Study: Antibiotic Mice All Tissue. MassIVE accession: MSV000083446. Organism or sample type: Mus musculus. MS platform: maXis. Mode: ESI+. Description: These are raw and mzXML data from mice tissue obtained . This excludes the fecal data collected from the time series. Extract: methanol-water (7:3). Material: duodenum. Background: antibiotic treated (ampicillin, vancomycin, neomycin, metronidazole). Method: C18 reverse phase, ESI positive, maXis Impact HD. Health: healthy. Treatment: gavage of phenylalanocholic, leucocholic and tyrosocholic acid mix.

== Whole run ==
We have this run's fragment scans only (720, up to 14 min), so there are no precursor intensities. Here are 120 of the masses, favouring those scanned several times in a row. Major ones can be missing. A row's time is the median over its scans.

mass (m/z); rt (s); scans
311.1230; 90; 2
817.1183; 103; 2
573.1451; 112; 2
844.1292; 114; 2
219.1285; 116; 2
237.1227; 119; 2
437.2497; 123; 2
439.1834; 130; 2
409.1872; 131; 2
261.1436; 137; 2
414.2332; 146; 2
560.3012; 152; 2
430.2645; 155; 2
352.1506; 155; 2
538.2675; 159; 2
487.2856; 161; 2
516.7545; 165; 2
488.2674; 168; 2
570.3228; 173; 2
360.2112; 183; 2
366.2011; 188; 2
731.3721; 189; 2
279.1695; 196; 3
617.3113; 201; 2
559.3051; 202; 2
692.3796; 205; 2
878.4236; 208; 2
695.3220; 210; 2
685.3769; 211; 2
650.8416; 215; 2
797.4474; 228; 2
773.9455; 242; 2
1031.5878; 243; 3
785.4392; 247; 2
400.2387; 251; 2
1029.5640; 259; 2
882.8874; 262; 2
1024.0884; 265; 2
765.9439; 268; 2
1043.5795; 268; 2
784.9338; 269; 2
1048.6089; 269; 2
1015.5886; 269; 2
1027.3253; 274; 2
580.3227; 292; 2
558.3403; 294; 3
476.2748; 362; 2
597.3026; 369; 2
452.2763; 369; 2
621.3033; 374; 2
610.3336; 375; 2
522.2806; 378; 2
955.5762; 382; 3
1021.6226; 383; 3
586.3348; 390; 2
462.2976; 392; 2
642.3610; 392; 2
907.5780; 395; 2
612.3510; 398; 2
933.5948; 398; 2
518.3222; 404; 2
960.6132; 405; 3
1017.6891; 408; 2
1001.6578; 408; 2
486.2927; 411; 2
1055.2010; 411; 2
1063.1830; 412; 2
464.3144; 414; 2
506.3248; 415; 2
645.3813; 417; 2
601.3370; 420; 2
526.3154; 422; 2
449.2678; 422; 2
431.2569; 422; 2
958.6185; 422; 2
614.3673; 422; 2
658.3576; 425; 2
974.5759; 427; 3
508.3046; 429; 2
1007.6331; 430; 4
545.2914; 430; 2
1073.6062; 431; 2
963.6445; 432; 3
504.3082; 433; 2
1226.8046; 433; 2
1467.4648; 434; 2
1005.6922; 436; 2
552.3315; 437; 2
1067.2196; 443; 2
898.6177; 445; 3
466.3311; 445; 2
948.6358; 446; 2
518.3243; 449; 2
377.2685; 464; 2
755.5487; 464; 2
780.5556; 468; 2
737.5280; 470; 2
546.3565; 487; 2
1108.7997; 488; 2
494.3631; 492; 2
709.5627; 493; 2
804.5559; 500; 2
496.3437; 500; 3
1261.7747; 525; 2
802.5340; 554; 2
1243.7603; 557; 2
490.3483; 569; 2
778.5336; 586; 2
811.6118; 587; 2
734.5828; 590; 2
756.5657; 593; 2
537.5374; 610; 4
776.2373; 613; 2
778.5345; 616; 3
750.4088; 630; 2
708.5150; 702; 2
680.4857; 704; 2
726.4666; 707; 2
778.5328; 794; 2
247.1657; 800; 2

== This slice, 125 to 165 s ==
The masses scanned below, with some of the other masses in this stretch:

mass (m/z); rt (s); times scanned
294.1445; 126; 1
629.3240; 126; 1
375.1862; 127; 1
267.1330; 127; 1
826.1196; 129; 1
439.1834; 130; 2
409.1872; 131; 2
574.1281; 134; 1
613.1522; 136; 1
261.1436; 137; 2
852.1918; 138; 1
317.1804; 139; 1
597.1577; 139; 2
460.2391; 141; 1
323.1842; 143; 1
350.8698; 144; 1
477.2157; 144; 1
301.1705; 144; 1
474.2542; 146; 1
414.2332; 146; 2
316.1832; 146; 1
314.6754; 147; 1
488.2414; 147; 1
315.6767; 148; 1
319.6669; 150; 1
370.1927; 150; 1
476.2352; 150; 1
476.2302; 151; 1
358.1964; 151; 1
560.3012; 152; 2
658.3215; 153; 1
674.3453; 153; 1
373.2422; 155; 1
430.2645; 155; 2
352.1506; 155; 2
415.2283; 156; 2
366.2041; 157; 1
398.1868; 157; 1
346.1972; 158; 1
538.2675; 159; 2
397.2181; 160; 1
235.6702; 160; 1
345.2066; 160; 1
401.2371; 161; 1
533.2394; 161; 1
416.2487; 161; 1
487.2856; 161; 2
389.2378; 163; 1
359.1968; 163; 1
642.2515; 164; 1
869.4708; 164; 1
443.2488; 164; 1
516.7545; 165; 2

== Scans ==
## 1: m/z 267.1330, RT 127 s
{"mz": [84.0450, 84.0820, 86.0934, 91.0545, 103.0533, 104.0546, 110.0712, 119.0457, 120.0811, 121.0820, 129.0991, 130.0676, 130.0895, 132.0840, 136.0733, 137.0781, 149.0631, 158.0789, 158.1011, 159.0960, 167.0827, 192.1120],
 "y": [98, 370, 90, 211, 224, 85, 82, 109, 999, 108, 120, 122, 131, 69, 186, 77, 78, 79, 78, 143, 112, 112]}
C13H19N2O4+; most likely C13H18N2O4 as [M+H]+. No structure assigned. This scan alone may not settle the call. Confidence 0.72.
Assigned peaks: 167.0827: C8H11N2O2+; 120.0811: C8H10N+; 119.0457: C3H7N2O3+; 103.0533: C8H7+; 91.0545: C7H7+; 84.0820: C5H10N+; 84.0450: C4H6NO+

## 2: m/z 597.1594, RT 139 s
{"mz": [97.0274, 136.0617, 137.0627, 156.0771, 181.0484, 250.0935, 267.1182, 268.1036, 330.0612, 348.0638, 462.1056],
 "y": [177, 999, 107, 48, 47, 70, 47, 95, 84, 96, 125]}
C20H26N10O10P+; most likely C20H25N10O10P as [M+H]+. No structure assigned. Confidence 0.94. Likely class: Purine nucleotides.
Candidates for C20H25N10O10P [M+H]+, with the chance of each: Nc1ncnc2c1ncn2C1OC(COP(=O)(O)OC2C(CO)OC(n3cnc4c(N)ncnc43)C2O)C(O)C1O 0.46; Nc1ncnc2c1ncn2C1OC(COP(=O)(O)OC2C(O)C(CO)OC2n2cnc3c(N)ncnc32)C(O)C1O 0.18; Nc1ncnc2c1ncn2C1OC(COP(=O)(O)OCC2OC(n3cnc4c(N)ncnc43)C(O)C2O)C(O)C1O 0.03; Nc1ncnc2c1ncn2C1OC(CO)C(OP(=O)(O)OC2C(CO)OC(n3cnc4c(N)ncnc43)C2O)C1O 0.03; not listed 0.30

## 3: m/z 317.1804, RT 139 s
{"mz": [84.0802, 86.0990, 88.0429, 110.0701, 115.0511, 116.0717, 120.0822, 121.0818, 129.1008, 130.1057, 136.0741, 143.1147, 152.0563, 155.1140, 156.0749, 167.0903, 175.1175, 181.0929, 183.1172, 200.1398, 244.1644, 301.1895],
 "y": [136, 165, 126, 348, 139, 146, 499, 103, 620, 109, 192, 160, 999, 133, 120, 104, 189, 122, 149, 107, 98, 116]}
Tentative composition C13H25N4O5+. This spectrum alone may not be enough to confirm it. Confidence 0.62.
Assigned peaks: 244.1644: C11H22N3O3+; 200.1398: C9H18N3O2+; 181.0929: C4H13N4O4+; 175.1175: C6H15N4O2+; 167.0903: C6H15O5+; 156.0749: C6H10N3O2+; 152.0563: C4H10NO5+; 129.1008: C6H13N2O+; 120.0822: C8H10N+; 116.0717: C5H10NO2+; 115.0511: C4H7N2O2+; 110.0701: C5H8N3+; 84.0802: C5H10N+

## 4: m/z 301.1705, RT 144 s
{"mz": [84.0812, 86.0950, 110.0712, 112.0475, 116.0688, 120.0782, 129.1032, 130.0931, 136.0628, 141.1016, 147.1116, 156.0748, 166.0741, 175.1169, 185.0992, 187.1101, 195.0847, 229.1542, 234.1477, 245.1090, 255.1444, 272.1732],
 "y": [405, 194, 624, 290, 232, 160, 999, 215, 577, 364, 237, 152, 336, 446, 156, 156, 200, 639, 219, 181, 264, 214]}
Losses from the precursor: C4H8 to 245.1090. Fragments with one fitting formula: 116.0688 C5H10NO2+, 86.0950 C5H12N+, 84.0812 C5H10N+. Possible markers: 86.0950 (leucine or isoleucine immonium), 84.0812 (lysine or pipecolate immonium).

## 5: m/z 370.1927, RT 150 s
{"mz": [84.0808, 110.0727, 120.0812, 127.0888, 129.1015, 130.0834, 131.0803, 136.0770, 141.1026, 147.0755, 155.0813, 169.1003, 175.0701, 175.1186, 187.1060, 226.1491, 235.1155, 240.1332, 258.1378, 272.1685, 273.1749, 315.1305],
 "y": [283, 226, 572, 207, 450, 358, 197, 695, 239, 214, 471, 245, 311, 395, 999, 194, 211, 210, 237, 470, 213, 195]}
Fragments with one fitting formula: 84.0808 C5H10N+. Possible markers: 84.0808 (lysine or pipecolate immonium).

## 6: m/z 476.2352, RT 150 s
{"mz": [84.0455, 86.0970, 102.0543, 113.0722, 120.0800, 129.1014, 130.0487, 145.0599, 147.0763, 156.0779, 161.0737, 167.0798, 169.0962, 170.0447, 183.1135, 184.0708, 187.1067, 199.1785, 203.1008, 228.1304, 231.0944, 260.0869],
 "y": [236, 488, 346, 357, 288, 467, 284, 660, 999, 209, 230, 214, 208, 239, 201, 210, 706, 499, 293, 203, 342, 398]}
Fragments with one fitting formula: 113.0722 C5H9N2O+, 102.0543 C4H8NO2+, 86.0970 C5H12N+, 84.0455 C4H6NO+. Possible markers: 84.0455 (glutamate or glutamine fragment).

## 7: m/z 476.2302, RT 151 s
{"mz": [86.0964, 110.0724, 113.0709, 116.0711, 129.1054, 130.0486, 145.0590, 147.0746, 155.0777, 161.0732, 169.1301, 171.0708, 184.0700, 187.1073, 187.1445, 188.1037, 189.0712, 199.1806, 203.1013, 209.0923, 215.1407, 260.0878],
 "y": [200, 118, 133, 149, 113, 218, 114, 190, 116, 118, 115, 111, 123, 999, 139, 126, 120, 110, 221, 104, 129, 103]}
Fragments with one fitting formula: 147.0746 C5H11N2O3+, 145.0590 C5H9N2O3+, 116.0711 C5H10NO2+, 86.0964 C5H12N+. Possible markers: 86.0964 (leucine or isoleucine immonium).

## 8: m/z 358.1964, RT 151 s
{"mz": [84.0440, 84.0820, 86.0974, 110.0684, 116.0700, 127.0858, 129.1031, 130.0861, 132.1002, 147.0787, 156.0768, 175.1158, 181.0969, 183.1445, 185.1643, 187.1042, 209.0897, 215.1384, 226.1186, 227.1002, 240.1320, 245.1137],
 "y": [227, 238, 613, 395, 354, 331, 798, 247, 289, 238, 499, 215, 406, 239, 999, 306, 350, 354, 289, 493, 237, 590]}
Formula candidates: C16H28N3O6+ 0.10. Fragments with one fitting formula: 116.0700 C5H10NO2+, 86.0974 C5H12N+, 84.0820 C5H10N+. Possible markers: 86.0974 (leucine or isoleucine immonium), 84.0820 (lysine or pipecolate immonium).

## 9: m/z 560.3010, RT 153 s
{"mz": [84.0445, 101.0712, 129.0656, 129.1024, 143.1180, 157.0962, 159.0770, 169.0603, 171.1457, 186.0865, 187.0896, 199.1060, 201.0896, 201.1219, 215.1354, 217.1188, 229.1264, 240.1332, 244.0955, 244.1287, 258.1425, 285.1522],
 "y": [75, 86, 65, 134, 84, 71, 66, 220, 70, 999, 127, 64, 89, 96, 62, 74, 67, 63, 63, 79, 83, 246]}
Fragments with one fitting formula: 101.0712 C4H9N2O+.

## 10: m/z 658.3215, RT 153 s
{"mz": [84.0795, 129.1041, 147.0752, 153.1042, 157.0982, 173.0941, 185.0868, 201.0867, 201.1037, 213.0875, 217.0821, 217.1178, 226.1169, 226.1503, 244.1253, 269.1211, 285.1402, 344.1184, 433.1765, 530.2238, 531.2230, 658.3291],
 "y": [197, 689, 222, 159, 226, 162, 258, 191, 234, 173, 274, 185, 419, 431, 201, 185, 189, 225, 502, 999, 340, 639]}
Fragments with one fitting formula: 129.1041 C6H13N2O+, 84.0795 C5H10N+. Possible markers: 84.0795 (lysine or pipecolate immonium).

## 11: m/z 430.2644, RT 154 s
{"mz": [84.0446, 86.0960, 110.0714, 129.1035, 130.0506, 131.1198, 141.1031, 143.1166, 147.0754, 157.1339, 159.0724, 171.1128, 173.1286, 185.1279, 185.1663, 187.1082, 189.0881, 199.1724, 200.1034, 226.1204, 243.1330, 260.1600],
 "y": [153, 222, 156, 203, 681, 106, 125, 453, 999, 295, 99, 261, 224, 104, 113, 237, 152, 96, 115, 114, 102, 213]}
C19H36N5O6+; most likely C19H35N5O6 as [M+H]+. No structure assigned. This scan alone may not settle the call. Confidence 0.83.
Assigned peaks: 260.1600: C11H22N3O4+; 243.1330: C11H19N2O4+; 200.1034: C8H14N3O3+; 189.0881: C7H13N2O4+; 187.1082: C8H15N2O3+; 185.1663: C10H21N2O+; 185.1279: C9H17N2O2+; 173.1286: C8H17N2O2+; 171.1128: C8H15N2O2+; 157.1339: C8H17N2O+; 147.0754: C5H11N2O3+; 141.1031: C7H13N2O+; 130.0506: C5H8NO3+; 129.1035: C6H13N2O+; 110.0714: C5H8N3+; 86.0960: C5H12N+; 84.0446: C4H6NO+

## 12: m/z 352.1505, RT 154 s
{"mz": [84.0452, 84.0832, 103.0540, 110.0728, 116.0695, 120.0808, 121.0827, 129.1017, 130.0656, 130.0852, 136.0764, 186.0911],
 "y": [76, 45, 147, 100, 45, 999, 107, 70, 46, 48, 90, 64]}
C16H22N3O6+; most likely C16H21N3O6 as [M+H]+. No structure assigned. Confidence 0.86.
Assigned peaks: 186.0911: C12H12NO+; 136.0764: C8H10NO+; 130.0852: C6H12NO2+; 130.0656: C9H8N+; 129.1017: C6H13N2O+; 120.0808: C8H10N+; 116.0695: C5H10NO2+; 103.0540: C8H7+; 84.0452: C4H6NO+

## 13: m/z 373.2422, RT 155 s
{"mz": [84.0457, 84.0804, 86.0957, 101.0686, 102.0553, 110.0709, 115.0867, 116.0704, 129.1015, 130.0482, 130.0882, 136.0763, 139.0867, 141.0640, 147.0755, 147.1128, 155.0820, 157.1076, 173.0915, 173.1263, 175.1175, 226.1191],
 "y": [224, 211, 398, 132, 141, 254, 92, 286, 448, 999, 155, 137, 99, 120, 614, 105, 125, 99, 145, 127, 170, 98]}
Fragments with one fitting formula: 116.0704 C5H10NO2+, 115.0867 C5H11N2O+, 102.0553 C4H8NO2+, 86.0957 C5H12N+, 84.0804 C5H10N+, 84.0457 C4H6NO+. Possible markers: 86.0957 (leucine or isoleucine immonium), 84.0804 (lysine or pipecolate immonium), 84.0457 (glutamate or glutamine fragment).

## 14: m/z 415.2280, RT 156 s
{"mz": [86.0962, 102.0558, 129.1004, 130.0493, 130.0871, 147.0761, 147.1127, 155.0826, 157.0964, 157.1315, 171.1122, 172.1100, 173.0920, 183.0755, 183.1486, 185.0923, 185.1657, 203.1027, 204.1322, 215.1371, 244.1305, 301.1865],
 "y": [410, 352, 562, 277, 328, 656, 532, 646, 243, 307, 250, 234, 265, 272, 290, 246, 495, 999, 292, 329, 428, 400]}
Fragments with one fitting formula: 102.0558 C4H8NO2+, 86.0962 C5H12N+. Possible markers: 86.0962 (leucine or isoleucine immonium).

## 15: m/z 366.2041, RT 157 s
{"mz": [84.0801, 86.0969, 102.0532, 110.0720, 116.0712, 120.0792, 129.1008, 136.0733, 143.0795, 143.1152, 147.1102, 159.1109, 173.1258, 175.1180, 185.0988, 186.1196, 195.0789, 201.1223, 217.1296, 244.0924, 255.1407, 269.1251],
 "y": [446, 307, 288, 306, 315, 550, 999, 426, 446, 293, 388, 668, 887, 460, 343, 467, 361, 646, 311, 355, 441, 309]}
Tentative composition C18H28N3O5+. This scan alone may not settle the call. Confidence 0.71.
Candidates for C18H27N3O5 [M+H]+, with the chance of each: Tyr-Leu-Ala, CC(C)CC(NC(=O)C(N)Cc1ccc(O)cc1)C(=O)NC(C)C(=O)O 0.15; Tyr-Ile-Ala, CCC(C)C(NC(=O)C(N)Cc1ccc(O)cc1)C(=O)NC(C)C(=O)O 0.08; Tyr-Ala-Leu, CC(C)CC(NC(=O)C(C)NC(=O)C(N)Cc1ccc(O)cc1)C(=O)O 0.07; Ile-Tyr-Ala, CCC(C)C(N)C(=O)NC(Cc1ccc(O)cc1)C(=O)NC(C)C(=O)O 0.04; Leu-Tyr-Ala, CC(C)CC(N)C(=O)NC(Cc1ccc(O)cc1)C(=O)NC(C)C(=O)O 0.03; not listed 0.63
Assigned peaks: 255.1407: C17H19O2+; 244.0924: C9H14N3O5+; 201.1223: C9H17N2O3+; 159.1109: C7H15N2O2+; 143.0795: C6H11N2O2+; 129.1008: C6H13N2O+; 120.0792: C8H10N+; 116.0712: C5H10NO2+; 110.0720: C5H8N3+; 102.0532: C4H8NO2+; 86.0969: C5H12N+; 84.0801: C5H10N+

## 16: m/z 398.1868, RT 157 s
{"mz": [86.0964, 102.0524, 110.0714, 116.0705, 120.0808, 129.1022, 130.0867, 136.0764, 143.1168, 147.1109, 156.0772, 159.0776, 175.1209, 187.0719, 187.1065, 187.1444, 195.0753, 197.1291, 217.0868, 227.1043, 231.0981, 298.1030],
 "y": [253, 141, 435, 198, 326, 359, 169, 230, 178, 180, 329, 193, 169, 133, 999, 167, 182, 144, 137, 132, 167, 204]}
Fragments with one fitting formula: 147.1109 C6H15N2O2+, 116.0705 C5H10NO2+, 86.0964 C5H12N+. Possible markers: 86.0964 (leucine or isoleucine immonium).

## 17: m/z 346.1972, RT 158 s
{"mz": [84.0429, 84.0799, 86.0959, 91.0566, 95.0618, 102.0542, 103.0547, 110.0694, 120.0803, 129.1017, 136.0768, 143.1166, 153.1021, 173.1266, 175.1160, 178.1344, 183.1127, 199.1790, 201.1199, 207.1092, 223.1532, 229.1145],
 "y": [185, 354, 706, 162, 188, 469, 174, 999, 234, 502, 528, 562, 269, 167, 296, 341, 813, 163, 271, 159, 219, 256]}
C15H28N3O6+; most likely C15H27N3O6 as [M+H]+. No structure assigned. This scan alone may not settle the call. Confidence 0.86.
Candidates for C15H27N3O6 [M+H]+, with the chance of each: Glu-Val-Val, CC(C)C(NC(=O)C(NC(=O)C(N)CCC(=O)O)C(C)C)C(=O)O 0.30; not listed 0.70
Assigned peaks: 223.1532: C10H23O5+; 199.1790: C11H23N2O+; 183.1127: C9H15N2O2+; 178.1344: C10H16N3+; 173.1266: C8H17N2O2+; 153.1021: C8H13N2O+; 143.1166: C7H15N2O+; 136.0768: C8H10NO+; 129.1017: C6H13N2O+; 120.0803: C8H10N+; 110.0694: C5H8N3+; 102.0542: C4H8NO2+; 95.0618: C5H7N2+; 86.0959: C5H12N+; 84.0799: C5H10N+; 84.0429: C4H6NO+

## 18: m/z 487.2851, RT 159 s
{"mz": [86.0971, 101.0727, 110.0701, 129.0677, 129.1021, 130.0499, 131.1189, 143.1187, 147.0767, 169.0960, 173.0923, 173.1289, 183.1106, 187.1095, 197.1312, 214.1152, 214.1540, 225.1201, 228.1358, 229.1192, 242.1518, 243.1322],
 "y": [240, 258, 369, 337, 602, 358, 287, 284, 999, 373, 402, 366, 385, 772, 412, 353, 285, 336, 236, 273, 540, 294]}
Formula candidates: C24H43N2O6S+ 0.10. Fragments with one fitting formula: 101.0727 C4H9N2O+, 86.0971 C5H12N+. Possible markers: 86.0971 (leucine or isoleucine immonium).

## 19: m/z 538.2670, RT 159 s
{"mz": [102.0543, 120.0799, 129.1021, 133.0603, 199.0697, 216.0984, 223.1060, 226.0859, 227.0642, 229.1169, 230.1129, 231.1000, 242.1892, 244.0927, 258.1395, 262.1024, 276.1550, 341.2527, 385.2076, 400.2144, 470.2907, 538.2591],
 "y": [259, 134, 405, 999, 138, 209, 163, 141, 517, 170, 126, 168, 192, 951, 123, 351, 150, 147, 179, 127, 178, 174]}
Fragments with one fitting formula: 102.0543 C4H8NO2+.

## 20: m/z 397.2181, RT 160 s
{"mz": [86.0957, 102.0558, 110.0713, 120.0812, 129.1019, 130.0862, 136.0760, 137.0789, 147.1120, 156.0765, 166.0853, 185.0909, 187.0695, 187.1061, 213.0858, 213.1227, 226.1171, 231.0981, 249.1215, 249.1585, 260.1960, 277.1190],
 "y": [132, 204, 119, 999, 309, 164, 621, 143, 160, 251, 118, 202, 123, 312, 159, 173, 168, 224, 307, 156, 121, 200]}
Fragments with one fitting formula: 102.0558 C4H8NO2+, 86.0957 C5H12N+.

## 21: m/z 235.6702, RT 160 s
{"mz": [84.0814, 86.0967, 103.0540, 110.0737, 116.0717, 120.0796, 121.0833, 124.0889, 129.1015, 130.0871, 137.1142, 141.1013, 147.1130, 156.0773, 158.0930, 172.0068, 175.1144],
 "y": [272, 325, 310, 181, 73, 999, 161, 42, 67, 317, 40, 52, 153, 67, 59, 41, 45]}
Unassigned.

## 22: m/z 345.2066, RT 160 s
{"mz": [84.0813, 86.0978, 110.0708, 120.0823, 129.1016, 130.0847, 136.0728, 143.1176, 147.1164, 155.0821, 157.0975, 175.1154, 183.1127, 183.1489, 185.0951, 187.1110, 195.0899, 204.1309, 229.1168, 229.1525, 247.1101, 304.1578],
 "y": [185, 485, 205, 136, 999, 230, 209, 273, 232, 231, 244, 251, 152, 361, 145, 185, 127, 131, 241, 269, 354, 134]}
Fragments with one fitting formula: 86.0978 C5H12N+, 84.0813 C5H10N+. Possible markers: 86.0978 (leucine or isoleucine immonium), 84.0813 (lysine or pipecolate immonium).

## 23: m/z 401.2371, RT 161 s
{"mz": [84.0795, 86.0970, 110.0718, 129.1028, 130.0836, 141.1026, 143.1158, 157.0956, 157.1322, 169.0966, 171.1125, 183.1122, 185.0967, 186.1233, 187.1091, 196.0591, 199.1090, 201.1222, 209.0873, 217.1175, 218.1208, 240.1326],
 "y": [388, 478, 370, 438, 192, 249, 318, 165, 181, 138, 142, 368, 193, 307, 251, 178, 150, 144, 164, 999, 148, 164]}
Fragments with one fitting formula: 86.0970 C5H12N+, 84.0795 C5H10N+. Possible markers: 86.0970 (leucine or isoleucine immonium), 84.0795 (lysine or pipecolate immonium).

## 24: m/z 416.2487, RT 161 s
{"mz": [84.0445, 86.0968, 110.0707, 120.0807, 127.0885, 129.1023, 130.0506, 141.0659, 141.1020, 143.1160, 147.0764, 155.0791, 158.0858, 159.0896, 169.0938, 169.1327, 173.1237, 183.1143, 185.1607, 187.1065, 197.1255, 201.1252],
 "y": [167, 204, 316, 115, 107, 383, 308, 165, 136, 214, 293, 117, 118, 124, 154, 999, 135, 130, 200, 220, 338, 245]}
Fragments with one fitting formula: 86.0968 C5H12N+. Possible markers: 86.0968 (leucine or isoleucine immonium).

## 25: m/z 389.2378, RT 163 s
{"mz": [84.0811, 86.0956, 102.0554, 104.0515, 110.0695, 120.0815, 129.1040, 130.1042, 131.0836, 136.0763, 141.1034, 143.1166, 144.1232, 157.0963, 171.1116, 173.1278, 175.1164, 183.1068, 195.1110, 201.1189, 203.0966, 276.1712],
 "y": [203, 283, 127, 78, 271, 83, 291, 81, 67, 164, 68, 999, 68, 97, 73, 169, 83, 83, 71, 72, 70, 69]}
C17H33N4O6+; most likely C17H32N4O6 as [M+H]+. No structure assigned. This scan alone may not settle the call. Confidence 0.82.
Assigned peaks: 276.1712: C15H22N3O2+; 195.1110: C10H15N2O2+; 183.1068: C4H15N4O4+; 173.1278: C8H17N2O2+; 171.1116: C8H15N2O2+; 157.0963: C7H13N2O2+; 143.1166: C7H15N2O+; 141.1034: C7H13N2O+; 136.0763: C8H10NO+; 131.0836: C10H11+; 129.1040: C6H13N2O+; 120.0815: C8H10N+; 110.0695: C5H8N3+; 102.0554: C4H8NO2+; 86.0956: C5H12N+; 84.0811: C5H10N+

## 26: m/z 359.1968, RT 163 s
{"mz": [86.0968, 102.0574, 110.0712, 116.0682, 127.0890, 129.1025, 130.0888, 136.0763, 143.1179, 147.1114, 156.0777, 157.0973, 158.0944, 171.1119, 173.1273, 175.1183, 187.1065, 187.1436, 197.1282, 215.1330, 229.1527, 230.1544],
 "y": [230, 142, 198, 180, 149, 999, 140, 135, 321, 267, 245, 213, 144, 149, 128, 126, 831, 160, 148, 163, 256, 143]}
Losses from the precursor: C5H7NO3 to 230.1544. Fragments with one fitting formula: 147.1114 C6H15N2O2+, 86.0968 C5H12N+. Possible markers: 86.0968 (leucine or isoleucine immonium).

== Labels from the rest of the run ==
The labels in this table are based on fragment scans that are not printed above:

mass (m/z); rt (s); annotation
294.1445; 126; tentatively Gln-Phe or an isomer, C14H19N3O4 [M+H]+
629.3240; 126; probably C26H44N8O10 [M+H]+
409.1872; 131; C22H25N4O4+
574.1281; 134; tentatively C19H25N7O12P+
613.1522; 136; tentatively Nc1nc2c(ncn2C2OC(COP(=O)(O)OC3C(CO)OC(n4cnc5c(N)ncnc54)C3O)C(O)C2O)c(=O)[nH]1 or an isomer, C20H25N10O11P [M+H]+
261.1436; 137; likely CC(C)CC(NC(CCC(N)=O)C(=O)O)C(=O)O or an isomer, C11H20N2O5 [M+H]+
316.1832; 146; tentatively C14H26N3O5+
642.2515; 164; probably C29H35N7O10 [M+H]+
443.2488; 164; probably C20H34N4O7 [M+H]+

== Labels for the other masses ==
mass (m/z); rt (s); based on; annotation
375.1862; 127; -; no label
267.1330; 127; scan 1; probably C13H18N2O4 [M+H]+
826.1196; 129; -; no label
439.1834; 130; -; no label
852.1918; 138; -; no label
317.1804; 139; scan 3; tentatively C13H25N4O5+
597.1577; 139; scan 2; probably C20H25N10O10P [M+H]+
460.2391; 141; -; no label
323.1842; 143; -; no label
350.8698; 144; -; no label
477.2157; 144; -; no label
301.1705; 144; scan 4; no label
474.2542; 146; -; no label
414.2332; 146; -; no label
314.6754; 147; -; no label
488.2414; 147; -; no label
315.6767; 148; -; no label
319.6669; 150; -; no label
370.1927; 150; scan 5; no label
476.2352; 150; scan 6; no label
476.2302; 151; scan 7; no label
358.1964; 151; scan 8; no label
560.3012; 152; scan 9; no label
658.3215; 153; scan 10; no label
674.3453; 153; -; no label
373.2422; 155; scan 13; no label
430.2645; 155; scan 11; probably C19H35N5O6 [M+H]+
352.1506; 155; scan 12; probably C16H21N3O6 [M+H]+
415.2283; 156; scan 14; no label
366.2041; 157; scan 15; tentatively C18H28N3O5+
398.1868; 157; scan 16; no label
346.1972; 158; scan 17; probably C15H27N3O6 [M+H]+
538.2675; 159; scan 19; no label
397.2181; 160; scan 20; no label
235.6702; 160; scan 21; no label
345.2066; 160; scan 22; no label
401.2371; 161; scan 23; no label
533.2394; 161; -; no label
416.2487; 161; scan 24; no label
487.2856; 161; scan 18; no label
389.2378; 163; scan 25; probably C17H32N4O6 [M+H]+
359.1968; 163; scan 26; no label
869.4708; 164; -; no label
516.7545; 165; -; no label